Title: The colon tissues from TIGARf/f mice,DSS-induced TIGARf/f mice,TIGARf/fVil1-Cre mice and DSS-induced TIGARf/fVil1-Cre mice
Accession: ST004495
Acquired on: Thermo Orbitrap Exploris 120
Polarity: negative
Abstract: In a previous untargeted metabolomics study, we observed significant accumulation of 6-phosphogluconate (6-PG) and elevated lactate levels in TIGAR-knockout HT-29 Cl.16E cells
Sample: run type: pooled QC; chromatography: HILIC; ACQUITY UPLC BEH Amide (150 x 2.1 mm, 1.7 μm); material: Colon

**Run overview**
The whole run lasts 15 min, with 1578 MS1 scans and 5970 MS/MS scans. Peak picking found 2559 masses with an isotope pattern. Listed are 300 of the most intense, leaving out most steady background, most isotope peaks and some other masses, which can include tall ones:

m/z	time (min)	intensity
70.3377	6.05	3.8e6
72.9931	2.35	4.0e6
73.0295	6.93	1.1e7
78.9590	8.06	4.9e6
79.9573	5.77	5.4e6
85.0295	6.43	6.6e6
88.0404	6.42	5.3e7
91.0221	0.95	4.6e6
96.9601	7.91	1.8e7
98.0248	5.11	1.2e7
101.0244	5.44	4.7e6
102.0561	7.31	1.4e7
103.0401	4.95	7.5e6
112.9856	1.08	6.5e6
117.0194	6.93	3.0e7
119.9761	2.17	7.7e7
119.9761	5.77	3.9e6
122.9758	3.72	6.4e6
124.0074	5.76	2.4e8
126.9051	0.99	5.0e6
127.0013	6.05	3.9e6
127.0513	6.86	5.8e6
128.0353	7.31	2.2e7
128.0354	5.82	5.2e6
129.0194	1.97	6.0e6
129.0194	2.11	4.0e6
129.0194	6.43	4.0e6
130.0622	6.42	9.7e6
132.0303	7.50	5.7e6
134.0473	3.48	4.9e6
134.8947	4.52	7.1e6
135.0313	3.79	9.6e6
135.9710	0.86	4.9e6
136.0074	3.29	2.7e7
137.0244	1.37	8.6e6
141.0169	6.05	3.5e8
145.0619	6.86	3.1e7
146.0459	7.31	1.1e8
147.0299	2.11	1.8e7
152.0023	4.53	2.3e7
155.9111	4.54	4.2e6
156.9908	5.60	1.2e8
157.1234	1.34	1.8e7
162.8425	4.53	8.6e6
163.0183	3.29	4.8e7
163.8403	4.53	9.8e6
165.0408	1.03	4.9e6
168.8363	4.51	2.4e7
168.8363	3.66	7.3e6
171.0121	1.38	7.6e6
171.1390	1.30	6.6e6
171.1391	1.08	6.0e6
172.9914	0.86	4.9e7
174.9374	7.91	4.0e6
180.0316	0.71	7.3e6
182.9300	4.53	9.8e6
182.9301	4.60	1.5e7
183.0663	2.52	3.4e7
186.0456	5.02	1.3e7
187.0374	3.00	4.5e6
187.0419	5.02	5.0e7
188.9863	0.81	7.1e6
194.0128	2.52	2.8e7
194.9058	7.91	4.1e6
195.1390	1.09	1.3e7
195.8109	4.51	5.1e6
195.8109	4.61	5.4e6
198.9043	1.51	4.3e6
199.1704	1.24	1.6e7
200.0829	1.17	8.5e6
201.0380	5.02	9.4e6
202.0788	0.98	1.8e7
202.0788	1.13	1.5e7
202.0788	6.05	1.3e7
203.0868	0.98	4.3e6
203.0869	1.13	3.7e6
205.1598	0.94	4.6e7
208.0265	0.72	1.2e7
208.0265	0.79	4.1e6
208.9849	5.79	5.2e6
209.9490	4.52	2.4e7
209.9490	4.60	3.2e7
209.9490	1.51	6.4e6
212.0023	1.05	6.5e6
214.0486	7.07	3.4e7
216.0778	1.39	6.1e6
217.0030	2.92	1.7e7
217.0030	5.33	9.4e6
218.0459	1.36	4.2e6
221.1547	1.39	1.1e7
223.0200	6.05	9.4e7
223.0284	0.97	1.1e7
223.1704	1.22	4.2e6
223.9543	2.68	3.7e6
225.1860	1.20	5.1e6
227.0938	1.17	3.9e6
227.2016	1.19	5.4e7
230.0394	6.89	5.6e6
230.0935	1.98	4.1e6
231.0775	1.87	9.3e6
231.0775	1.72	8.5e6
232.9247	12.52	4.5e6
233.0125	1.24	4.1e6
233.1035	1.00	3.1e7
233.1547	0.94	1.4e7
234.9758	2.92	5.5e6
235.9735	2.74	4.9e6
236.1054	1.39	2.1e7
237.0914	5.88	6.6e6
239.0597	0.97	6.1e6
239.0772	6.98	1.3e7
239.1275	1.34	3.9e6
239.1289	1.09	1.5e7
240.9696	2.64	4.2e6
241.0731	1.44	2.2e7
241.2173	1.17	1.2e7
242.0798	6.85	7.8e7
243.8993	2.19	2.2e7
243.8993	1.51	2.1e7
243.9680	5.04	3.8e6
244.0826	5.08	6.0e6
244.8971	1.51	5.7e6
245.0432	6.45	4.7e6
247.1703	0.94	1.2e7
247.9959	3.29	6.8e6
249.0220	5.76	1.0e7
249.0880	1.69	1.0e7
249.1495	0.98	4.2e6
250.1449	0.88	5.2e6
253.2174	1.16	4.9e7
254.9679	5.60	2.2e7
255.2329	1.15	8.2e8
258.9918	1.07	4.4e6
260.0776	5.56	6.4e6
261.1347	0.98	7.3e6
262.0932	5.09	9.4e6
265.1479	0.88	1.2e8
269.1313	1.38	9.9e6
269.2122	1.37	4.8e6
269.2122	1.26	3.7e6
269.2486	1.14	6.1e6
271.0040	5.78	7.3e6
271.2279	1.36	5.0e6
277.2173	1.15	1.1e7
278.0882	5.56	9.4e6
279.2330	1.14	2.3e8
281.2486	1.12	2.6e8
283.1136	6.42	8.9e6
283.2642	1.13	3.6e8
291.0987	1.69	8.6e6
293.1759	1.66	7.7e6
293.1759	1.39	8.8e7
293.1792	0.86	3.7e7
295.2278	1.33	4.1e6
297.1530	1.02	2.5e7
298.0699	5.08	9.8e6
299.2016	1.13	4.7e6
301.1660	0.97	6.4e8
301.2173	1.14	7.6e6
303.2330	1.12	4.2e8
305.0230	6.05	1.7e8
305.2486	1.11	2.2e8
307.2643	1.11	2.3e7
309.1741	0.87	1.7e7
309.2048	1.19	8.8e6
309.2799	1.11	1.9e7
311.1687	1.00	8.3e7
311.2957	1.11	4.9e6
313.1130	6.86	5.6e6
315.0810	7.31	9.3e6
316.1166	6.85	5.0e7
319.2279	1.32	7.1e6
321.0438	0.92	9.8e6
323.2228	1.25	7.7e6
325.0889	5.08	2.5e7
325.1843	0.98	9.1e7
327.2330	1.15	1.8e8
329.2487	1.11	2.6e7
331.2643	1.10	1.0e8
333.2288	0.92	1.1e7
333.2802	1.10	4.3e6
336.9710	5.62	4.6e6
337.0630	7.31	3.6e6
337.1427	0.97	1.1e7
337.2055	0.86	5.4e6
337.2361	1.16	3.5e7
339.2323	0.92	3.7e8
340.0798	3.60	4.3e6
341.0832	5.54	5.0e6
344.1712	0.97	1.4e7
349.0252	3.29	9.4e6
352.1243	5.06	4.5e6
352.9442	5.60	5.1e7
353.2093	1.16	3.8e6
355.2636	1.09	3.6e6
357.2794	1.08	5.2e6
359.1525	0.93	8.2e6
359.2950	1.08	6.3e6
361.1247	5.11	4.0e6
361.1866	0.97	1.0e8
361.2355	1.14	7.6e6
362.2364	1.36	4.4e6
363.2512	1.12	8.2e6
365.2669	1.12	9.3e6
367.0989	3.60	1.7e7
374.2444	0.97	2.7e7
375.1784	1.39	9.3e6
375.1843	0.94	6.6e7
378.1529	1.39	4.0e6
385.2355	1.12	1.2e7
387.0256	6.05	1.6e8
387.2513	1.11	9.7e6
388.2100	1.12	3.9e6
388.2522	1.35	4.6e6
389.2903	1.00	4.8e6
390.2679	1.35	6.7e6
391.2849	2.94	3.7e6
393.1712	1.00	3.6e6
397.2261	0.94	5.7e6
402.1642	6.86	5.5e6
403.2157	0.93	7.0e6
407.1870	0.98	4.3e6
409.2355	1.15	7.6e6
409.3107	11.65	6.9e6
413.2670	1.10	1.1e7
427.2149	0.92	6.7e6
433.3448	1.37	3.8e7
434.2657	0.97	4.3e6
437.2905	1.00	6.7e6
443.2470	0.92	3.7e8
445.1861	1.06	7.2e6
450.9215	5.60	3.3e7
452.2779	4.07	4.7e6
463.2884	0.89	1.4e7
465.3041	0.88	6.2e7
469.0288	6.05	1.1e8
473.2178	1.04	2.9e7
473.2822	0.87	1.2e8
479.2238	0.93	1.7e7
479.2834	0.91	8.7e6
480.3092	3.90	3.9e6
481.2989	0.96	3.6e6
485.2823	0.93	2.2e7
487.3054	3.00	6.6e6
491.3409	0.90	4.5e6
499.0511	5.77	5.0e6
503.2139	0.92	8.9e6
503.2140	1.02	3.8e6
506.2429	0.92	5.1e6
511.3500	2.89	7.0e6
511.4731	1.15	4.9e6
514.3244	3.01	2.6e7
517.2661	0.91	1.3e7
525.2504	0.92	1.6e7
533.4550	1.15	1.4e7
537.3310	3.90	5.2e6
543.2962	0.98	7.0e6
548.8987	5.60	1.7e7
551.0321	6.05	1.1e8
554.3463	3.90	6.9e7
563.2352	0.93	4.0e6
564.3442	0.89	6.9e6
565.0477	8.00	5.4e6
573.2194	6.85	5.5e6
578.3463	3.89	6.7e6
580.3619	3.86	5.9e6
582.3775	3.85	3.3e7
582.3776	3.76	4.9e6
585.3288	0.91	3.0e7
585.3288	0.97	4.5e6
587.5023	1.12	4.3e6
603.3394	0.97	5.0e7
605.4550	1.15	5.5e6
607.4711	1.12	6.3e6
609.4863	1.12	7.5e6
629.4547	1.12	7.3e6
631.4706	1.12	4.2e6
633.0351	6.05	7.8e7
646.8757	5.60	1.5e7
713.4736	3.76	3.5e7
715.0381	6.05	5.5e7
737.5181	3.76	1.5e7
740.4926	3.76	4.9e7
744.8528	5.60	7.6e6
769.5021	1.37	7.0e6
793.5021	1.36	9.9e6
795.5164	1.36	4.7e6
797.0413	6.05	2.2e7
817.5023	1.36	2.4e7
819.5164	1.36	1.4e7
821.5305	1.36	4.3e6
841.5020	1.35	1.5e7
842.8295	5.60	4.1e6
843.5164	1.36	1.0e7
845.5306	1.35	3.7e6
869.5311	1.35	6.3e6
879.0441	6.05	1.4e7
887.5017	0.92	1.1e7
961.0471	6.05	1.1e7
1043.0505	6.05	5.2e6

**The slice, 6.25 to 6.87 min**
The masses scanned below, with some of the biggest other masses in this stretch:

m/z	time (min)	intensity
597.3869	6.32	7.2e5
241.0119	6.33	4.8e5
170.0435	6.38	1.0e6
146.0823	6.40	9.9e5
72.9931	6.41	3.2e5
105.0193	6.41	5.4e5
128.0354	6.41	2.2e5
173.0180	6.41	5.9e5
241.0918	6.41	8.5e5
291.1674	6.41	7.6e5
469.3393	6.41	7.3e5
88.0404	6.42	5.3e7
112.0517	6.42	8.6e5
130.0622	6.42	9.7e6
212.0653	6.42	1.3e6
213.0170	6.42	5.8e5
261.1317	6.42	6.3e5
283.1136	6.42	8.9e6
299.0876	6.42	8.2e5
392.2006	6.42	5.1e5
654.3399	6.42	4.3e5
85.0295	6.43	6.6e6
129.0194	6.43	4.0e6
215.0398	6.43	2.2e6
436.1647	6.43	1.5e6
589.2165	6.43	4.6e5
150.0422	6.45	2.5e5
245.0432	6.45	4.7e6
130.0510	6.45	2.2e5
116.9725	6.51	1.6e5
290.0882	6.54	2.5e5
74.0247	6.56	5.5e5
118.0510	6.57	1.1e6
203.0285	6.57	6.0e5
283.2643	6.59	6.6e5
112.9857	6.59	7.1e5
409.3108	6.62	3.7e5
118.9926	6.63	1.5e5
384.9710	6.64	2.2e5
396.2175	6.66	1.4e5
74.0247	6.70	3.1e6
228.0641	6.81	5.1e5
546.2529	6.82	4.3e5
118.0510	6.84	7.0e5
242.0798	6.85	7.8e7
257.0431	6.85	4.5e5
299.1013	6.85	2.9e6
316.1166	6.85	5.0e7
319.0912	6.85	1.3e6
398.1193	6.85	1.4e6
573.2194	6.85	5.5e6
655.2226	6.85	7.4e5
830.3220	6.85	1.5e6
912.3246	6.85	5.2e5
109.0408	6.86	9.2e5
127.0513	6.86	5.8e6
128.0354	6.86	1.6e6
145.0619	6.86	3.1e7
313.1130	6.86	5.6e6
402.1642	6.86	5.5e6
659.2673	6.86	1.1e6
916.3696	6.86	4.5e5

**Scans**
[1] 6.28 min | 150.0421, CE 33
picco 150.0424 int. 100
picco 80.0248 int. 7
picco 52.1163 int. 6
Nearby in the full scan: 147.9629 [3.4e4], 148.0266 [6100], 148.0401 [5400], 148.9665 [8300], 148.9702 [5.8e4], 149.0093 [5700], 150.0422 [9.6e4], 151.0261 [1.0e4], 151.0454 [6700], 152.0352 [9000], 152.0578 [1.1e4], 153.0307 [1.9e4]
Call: Ion C5H4N5O-, likely [M-H]- of C5H5N5O; structure open. A better scan would help confirm this. Estimated probability 0.82.
Assigned peaks:
150.0424: C5H4N5O- precursor
80.0248: C3H2N3- (C2H2N2O lost)
Structure candidates for C5H5N5O [M-H]-, most likely first:
0.18 8-Oxo-adenine, Nc1ncnc2nc(O)[nH]c12
0.03 guanine, Nc1nc(O)c2[nH]cnc2n1
0.79 none of these

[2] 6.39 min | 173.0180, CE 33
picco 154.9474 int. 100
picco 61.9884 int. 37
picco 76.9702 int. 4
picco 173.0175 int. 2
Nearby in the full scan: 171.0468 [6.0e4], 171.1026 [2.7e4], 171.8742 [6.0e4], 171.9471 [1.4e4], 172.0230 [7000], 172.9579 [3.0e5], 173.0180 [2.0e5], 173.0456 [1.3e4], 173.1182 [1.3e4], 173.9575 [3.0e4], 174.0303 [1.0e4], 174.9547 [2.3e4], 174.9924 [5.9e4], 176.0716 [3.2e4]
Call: Reads as inorganic or metal-containing ion. Estimated probability 0.65. The spectrum may be mixed.

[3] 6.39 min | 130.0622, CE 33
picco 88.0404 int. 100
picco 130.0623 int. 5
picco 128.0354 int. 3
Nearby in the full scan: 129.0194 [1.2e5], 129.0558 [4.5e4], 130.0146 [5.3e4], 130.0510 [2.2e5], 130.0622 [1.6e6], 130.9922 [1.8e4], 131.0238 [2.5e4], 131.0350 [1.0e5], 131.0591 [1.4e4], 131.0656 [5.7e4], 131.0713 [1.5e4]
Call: Ion C4H8N3O2-, likely [M-H]- of C4H9N3O2; structure open. Estimated probability 0.96. Class: Carboxylic acids and derivatives.
Assigned peaks:
130.0623: C4H8N3O2- precursor
88.0404: C3H6NO2- (CH2N2 lost)
Structure candidates for C4H9N3O2 [M-H]-, most likely first:
0.22 Creatine, CN(CC(=O)O)C(=N)N
0.09 2-carbamimidamidopropanoic acid, CC(NC(=N)N)C(=O)O
0.69 none of these

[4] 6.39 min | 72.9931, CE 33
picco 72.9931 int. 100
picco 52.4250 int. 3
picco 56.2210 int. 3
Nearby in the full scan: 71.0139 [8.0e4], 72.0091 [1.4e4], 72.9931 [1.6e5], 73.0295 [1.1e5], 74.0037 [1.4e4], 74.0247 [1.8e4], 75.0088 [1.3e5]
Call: The ion is C2HO3-. Possibly formed in the source.

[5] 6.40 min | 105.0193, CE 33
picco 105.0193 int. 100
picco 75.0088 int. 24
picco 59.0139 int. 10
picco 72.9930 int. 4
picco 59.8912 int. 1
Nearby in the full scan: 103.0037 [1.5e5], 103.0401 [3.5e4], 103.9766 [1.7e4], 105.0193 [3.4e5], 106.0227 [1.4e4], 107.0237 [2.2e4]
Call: The ion is C3H5O4-. Estimated probability 1.00.
Assigned peaks:
105.0193: C3H5O4- precursor
75.0088: C2H3O3- (CH2O lost)
72.9930: C2HO3- (CH4O lost)
59.0139: C2H3O2- (CH2O2 lost)

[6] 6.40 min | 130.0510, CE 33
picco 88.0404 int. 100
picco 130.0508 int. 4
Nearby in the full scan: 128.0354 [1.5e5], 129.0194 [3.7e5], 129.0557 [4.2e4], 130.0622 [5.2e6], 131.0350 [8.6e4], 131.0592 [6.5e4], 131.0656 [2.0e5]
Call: Ion C5H8NO3-, likely [M-H]- of C5H9NO3; structure open. Estimated probability 0.92. Class: Carboxylic acids and derivatives. A better scan would help confirm this. The spectrum may be mixed.
Assigned peaks:
130.0508: C5H8NO3- precursor
88.0404: C3H6NO2- (C2H2O lost)
Structure candidates for C5H9NO3 [M-H]-, most likely first:
0.37 N-acetylalanine, CC(=O)NC(C)C(=O)O
0.16 2-(1-hydroxyethenylamino)propanoic acid, C=C(O)NC(C)C(=O)O
0.47 none of these

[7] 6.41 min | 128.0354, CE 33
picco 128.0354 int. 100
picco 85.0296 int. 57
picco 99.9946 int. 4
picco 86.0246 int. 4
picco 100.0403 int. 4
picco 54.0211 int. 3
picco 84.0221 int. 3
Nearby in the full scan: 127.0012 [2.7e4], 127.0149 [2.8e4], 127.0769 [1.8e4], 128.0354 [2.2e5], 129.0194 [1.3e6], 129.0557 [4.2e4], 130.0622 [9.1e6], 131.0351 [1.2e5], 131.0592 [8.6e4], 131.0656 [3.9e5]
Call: The ion is C5H6NO3-. Estimated probability 1.00.
Assigned peaks:
128.0354: C5H6NO3- precursor
100.0403: C4H6NO2- (CO lost)
86.0246: C3H4NO2- (C2H2O lost)
85.0296: C4H5O2- (HNCO lost)

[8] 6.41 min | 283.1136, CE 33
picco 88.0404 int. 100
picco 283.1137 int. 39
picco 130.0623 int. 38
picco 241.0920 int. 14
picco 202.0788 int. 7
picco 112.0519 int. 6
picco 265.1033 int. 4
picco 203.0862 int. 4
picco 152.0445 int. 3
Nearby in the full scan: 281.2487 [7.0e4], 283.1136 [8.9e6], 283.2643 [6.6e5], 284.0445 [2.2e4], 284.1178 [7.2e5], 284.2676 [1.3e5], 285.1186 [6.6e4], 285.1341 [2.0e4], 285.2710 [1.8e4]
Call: Appears at about the same time as scan 3, and the two masses fit one molecule, C4H9N3O2, as [M-H]- there and [2M+Na-2H]- here. From this scan alone: Small ions: 112.0519 C4H6N3O-, 88.0404 C3H6NO2-.

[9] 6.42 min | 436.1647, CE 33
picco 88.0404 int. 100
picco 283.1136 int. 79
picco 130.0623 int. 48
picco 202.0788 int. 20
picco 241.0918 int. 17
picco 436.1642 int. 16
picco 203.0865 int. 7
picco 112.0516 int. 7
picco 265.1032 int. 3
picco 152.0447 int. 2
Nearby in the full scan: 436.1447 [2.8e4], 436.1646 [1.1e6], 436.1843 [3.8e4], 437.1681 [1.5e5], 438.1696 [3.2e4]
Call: Small ions: 112.0516 C4H6N3O-, 88.0404 C3H6NO2-.

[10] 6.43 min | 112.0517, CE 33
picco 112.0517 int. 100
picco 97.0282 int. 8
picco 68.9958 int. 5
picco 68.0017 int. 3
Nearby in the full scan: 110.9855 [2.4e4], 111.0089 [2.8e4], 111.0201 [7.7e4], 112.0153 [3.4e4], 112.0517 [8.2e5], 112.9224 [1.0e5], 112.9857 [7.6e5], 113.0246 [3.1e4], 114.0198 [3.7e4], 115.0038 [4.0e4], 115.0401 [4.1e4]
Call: Ion C4H6N3O-, likely [M-H]- of C4H7N3O; structure open. Estimated probability 0.91.
Assigned peaks:
112.0517: C4H6N3O- precursor
97.0282: C3H3N3O-•
68.0017: C2N2O-•

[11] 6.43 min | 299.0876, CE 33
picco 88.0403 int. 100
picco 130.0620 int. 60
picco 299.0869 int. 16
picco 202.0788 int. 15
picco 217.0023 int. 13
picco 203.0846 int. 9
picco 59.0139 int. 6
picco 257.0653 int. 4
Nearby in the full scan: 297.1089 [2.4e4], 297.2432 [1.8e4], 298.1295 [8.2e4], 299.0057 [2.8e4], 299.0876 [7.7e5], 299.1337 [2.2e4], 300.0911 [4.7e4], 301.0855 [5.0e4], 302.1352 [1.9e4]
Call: Small ions: 88.0403 C3H6NO2-, 59.0139 C2H3O2-.

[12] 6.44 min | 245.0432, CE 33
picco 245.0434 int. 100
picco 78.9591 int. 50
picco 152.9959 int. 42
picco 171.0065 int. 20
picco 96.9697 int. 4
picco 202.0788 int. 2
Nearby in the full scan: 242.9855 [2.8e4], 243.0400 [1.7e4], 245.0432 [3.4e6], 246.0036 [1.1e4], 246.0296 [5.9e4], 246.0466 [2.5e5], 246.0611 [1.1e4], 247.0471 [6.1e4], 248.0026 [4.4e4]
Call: The ion is C6H14O8P-. Estimated probability 1.00.
Assigned peaks:
245.0434: C6H14O8P- precursor
171.0065: C3H8O6P- (C3H6O2 lost)
152.9959: C3H6O5P- (C3H8O3 lost)
96.9697: H2O4P- (C6H12O4 lost)
78.9591: O3P- (C6H14O5 lost)

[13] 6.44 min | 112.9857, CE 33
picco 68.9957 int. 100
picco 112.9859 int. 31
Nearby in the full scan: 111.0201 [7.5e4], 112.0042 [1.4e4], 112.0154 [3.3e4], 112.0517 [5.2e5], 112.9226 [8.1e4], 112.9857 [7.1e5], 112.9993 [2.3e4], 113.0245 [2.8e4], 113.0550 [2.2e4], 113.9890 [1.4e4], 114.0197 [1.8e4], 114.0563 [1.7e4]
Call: Tentatively Trifluoroacetic acid, O=C(O)C(F)(F)F (C2HF3O2, [M-H]-). Estimated probability 0.57.
Assigned peaks:
112.9859: C2F3O2- precursor
68.9957: CF3- (CO2 lost)
Structure candidates for C2HF3O2 [M-H]-, most likely first:
0.57 Trifluoroacetic acid, O=C(O)C(F)(F)F
0.43 none of these

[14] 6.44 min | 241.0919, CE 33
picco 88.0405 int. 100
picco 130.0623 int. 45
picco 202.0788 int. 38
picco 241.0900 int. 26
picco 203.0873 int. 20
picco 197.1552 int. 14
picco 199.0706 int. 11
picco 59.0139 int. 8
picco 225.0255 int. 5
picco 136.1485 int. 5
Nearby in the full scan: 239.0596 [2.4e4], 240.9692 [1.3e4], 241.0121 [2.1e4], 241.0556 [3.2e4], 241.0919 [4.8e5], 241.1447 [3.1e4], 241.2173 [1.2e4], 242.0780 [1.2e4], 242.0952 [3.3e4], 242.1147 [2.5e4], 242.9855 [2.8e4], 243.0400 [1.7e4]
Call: Small ions: 88.0405 C3H6NO2-, 59.0139 C2H3O2-.

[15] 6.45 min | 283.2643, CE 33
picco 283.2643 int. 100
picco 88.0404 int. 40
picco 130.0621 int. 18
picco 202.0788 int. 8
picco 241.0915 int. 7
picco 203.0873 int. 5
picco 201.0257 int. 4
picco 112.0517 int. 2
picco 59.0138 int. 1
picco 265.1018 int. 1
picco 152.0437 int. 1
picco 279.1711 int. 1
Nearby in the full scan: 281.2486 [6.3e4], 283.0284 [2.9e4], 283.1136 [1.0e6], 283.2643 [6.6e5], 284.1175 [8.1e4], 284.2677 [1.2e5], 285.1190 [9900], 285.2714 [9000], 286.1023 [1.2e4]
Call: The ion is C18H35O2-. The spectrum may be mixed.

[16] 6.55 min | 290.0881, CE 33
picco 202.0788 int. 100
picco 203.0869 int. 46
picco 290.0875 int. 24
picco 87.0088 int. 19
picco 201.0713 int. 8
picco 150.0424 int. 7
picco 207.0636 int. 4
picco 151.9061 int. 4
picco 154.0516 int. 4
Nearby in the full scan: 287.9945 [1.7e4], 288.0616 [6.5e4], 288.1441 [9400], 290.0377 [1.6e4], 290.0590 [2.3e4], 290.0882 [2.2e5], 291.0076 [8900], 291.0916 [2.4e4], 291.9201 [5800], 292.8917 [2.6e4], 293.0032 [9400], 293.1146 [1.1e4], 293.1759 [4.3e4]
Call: Losses from the precursor: C8H13NO5 to 87.0088. Small ions: 87.0088 C3H3O3-.

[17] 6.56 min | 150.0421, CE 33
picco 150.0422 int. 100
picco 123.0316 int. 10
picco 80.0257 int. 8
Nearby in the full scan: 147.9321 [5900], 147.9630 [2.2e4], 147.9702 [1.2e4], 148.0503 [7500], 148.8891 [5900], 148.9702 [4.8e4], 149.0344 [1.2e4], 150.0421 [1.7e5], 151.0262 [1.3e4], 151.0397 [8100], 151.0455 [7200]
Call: Ion C5H4N5O-, likely [M-H]- of C5H5N5O; structure open. Estimated probability 0.98.
Assigned peaks:
150.0422: C5H4N5O- precursor
123.0316: C4H3N4O- (HCN lost)
80.0257: C3H2N3- (C2H2N2O lost)
Structure candidates for C5H5N5O [M-H]-, most likely first:
0.16 8-Oxo-adenine, Nc1ncnc2nc(O)[nH]c12
0.09 6-aminopurin-6-ol, NC1(O)N=CN=C2N=CN=C21
0.03 N-(5-amino-1H-imidazol-4-yl)-1-cyanoformamide, N#CC(=O)Nc1nc[nH]c1N
0.72 none of these

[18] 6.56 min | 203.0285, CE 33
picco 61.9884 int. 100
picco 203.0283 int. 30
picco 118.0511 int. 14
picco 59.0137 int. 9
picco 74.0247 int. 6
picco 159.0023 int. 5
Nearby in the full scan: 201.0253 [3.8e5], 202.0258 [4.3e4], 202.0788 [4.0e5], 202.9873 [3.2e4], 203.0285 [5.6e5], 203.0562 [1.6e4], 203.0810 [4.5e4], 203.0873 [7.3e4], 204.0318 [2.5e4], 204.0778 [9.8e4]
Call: Small ions: 74.0247 C2H4NO2-.

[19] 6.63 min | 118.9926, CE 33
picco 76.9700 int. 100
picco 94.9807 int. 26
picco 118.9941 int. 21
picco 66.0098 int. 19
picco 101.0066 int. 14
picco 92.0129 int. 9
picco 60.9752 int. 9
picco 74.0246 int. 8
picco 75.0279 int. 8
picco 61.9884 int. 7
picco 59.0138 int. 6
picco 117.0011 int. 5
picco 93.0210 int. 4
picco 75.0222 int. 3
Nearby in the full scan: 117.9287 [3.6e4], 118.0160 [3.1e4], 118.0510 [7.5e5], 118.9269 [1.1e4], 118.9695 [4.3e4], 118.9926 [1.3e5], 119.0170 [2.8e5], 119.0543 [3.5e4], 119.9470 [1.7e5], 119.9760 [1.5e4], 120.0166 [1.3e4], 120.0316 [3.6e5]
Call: Small ions: 59.0138 C2H3O2-. The spectrum may be mixed.

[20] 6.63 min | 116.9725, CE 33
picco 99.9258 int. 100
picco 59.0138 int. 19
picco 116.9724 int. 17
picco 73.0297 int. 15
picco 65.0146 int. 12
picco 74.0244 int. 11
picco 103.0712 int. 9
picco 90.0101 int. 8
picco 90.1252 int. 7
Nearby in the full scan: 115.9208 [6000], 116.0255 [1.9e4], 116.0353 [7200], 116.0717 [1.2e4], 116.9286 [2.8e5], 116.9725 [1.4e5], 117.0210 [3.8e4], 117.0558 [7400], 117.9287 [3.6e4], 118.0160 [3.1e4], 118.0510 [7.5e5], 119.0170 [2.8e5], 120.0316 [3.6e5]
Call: Unknown. The spectrum may be mixed.

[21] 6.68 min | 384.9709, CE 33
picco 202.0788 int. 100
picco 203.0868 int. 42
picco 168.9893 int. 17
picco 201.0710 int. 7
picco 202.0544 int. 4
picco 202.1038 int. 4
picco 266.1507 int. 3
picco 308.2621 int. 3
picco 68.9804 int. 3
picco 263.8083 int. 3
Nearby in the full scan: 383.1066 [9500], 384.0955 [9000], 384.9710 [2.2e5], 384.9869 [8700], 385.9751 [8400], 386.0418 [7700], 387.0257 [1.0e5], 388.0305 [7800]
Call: Formula candidates: C16H11Cl2O5S-, score 0.24.

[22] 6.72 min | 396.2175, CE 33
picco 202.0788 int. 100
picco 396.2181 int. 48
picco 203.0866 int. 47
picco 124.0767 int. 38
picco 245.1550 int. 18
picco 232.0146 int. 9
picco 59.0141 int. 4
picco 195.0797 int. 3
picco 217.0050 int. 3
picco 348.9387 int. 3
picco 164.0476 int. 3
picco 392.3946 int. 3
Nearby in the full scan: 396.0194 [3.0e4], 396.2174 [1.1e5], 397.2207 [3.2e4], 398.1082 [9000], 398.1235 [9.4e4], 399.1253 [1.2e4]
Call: Best formula C24H31NO4 as [M-H]-; not identified further.
Assigned peaks:
396.2181: C24H30NO4- precursor
245.1550: C16H21O2- (C8H9NO2 lost)
124.0767: C7H10NO-

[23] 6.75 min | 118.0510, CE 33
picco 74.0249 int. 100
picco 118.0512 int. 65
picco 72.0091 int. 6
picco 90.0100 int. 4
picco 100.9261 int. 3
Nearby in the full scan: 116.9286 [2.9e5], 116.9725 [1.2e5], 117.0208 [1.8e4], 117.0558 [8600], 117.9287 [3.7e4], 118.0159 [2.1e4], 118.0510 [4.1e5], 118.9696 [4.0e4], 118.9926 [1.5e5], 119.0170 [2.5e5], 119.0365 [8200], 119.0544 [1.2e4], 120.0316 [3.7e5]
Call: C4H9NO3, seen as [M-H]-; assigned to threonine, CC(O)C(N)C(=O)O. Estimated probability 0.92. Class: Carboxylic acids and derivatives.
Assigned peaks:
118.0512: C4H8NO3- precursor
74.0249: C2H4NO2- glycinate
72.0091: C2H2NO2- (C2H6O lost)
Structure candidates for C4H9NO3 [M-H]-, most likely first:
0.92 threonine, CC(O)C(N)C(=O)O
0.08 none of these

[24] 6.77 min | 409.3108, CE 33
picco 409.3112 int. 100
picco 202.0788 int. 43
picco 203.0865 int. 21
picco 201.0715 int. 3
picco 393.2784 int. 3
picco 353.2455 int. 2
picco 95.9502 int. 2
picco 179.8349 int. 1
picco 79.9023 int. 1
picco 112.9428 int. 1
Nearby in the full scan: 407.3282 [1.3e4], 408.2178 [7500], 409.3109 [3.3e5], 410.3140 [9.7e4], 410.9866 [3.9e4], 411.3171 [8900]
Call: Ion C28H41O2-, likely [M-H]- of C28H42O2; structure open.

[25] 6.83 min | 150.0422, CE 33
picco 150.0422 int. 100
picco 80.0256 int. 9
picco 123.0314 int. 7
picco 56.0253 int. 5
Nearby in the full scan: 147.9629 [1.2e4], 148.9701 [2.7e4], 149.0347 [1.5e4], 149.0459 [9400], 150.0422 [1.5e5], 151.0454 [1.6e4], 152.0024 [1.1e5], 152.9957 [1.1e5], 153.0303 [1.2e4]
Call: Ion C5H4N5O-, likely [M-H]- of C5H5N5O; structure open. Estimated probability 0.98.
Assigned peaks:
150.0422: C5H4N5O- precursor
123.0314: C4H3N4O- (HCN lost)
80.0256: C3H2N3- (C2H2N2O lost)
Structure candidates for C5H5N5O [M-H]-, most likely first:
0.36 8-Oxo-adenine, Nc1ncnc2nc(O)[nH]c12
0.05 N-(5-amino-1H-imidazol-4-yl)-1-cyanoformamide, N#CC(=O)Nc1nc[nH]c1N
0.04 6-amino-6,9-dihydropurin-8-one, NC1N=CN=C2NC(=O)N=C21
0.55 none of these

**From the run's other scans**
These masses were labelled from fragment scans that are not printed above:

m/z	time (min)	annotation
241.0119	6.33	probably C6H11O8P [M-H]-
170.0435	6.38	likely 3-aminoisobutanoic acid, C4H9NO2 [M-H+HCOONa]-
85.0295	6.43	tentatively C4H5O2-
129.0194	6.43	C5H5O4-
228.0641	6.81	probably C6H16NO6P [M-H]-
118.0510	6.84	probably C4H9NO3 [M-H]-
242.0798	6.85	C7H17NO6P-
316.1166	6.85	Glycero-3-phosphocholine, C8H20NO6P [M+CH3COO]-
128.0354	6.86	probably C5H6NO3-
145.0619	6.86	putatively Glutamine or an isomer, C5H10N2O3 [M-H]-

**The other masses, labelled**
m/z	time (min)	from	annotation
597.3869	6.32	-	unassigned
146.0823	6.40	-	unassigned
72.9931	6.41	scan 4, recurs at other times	probably C2HO3- (perhaps background, or a peak's tail)
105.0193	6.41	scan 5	C3H5O4-
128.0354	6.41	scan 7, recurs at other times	C5H6NO3- (perhaps background, or a peak's tail)
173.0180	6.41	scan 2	probably an inorganic or metal-containing ion
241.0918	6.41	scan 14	unassigned
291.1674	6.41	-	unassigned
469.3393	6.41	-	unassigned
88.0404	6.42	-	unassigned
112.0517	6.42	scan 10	probably C4H7N3O [M-H]-
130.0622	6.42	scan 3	probably C4H9N3O2 [M-H]-
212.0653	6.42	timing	probably [M-H+CH3COONa]- of the molecule that gives 130.0622 (C4H9N3O2)
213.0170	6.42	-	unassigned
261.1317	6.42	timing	probably [2M-H]- of the molecule that gives 130.0622 (C4H9N3O2)
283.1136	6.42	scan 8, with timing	probably [2M+Na-2H]- of the molecule that gives 130.0622 (C4H9N3O2)
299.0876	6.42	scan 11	unassigned
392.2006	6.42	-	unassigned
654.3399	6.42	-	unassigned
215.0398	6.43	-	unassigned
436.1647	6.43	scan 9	unassigned
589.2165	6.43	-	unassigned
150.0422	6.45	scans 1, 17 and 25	probably C5H5N5O [M-H]-
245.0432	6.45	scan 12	C6H14O8P-
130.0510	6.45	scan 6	probably C5H9NO3 [M-H]- (the spectrum may be mixed)
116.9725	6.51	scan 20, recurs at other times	unassigned (perhaps background, or a peak's tail)
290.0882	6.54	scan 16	unassigned
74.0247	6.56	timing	probably an in-source fragment of the molecule that gives 118.0510 (threonine)
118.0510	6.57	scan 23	threonine, C4H9NO3 [M-H]-
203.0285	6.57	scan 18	unassigned
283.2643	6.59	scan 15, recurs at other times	probably C18H35O2- (the spectrum may be mixed) (perhaps background, or a peak's tail)
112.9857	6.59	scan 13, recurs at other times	tentatively Trifluoroacetic acid, C2HF3O2 [M-H]-, usually a lab contaminant (perhaps background, or a peak's tail)
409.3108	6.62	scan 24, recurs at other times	probably C28H42O2 [M-H]- (perhaps background, or a peak's tail)
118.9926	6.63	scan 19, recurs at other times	unassigned (perhaps background, or a peak's tail)
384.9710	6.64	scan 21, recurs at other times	unassigned (perhaps background, or a peak's tail)
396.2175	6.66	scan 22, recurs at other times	probably C24H31NO4 [M-H]- (perhaps background, or a peak's tail)
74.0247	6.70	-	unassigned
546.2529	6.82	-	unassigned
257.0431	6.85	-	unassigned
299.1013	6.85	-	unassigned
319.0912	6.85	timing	probably [M+NO3]- of the molecule that gives 316.1166 (Glycero-3-phosphocholine)
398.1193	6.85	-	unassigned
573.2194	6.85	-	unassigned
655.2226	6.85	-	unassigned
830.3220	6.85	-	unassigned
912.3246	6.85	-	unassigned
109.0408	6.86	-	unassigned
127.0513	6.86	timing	probably [M-H-H2O]- of the molecule that gives 145.0619 (putatively Glutamine or an isomer)
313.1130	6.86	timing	probably [2M+Na-2H]- of the molecule that gives 145.0619 (putatively Glutamine or an isomer)
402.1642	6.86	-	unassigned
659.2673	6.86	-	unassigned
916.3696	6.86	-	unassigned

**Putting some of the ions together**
- At 6.42 min, 4 masses probably come from one molecule, C4H9N3O2: 130.0622 [M-H]-, 212.0653 [M-H+CH3COONa]-, 261.1317 [2M-H]- and 283.1136 [2M+Na-2H]-.
- At 6.57 min, 2 masses probably come from one molecule, threonine (C4H9NO3): 118.0510 [M-H]- and 74.0247 fragment.
- At 6.85 min, 2 masses probably come from one molecule, Glycero-3-phosphocholine (C8H20NO6P): 316.1166 [M+CH3COO]- and 319.0912 [M+NO3]-.
- At 6.86 min, 3 masses probably come from one molecule, putatively Glutamine or an isomer (C5H10N2O3): 145.0619 [M-H]-, 127.0513 [M-H-H2O]- and 313.1130 [2M+Na-2H]-.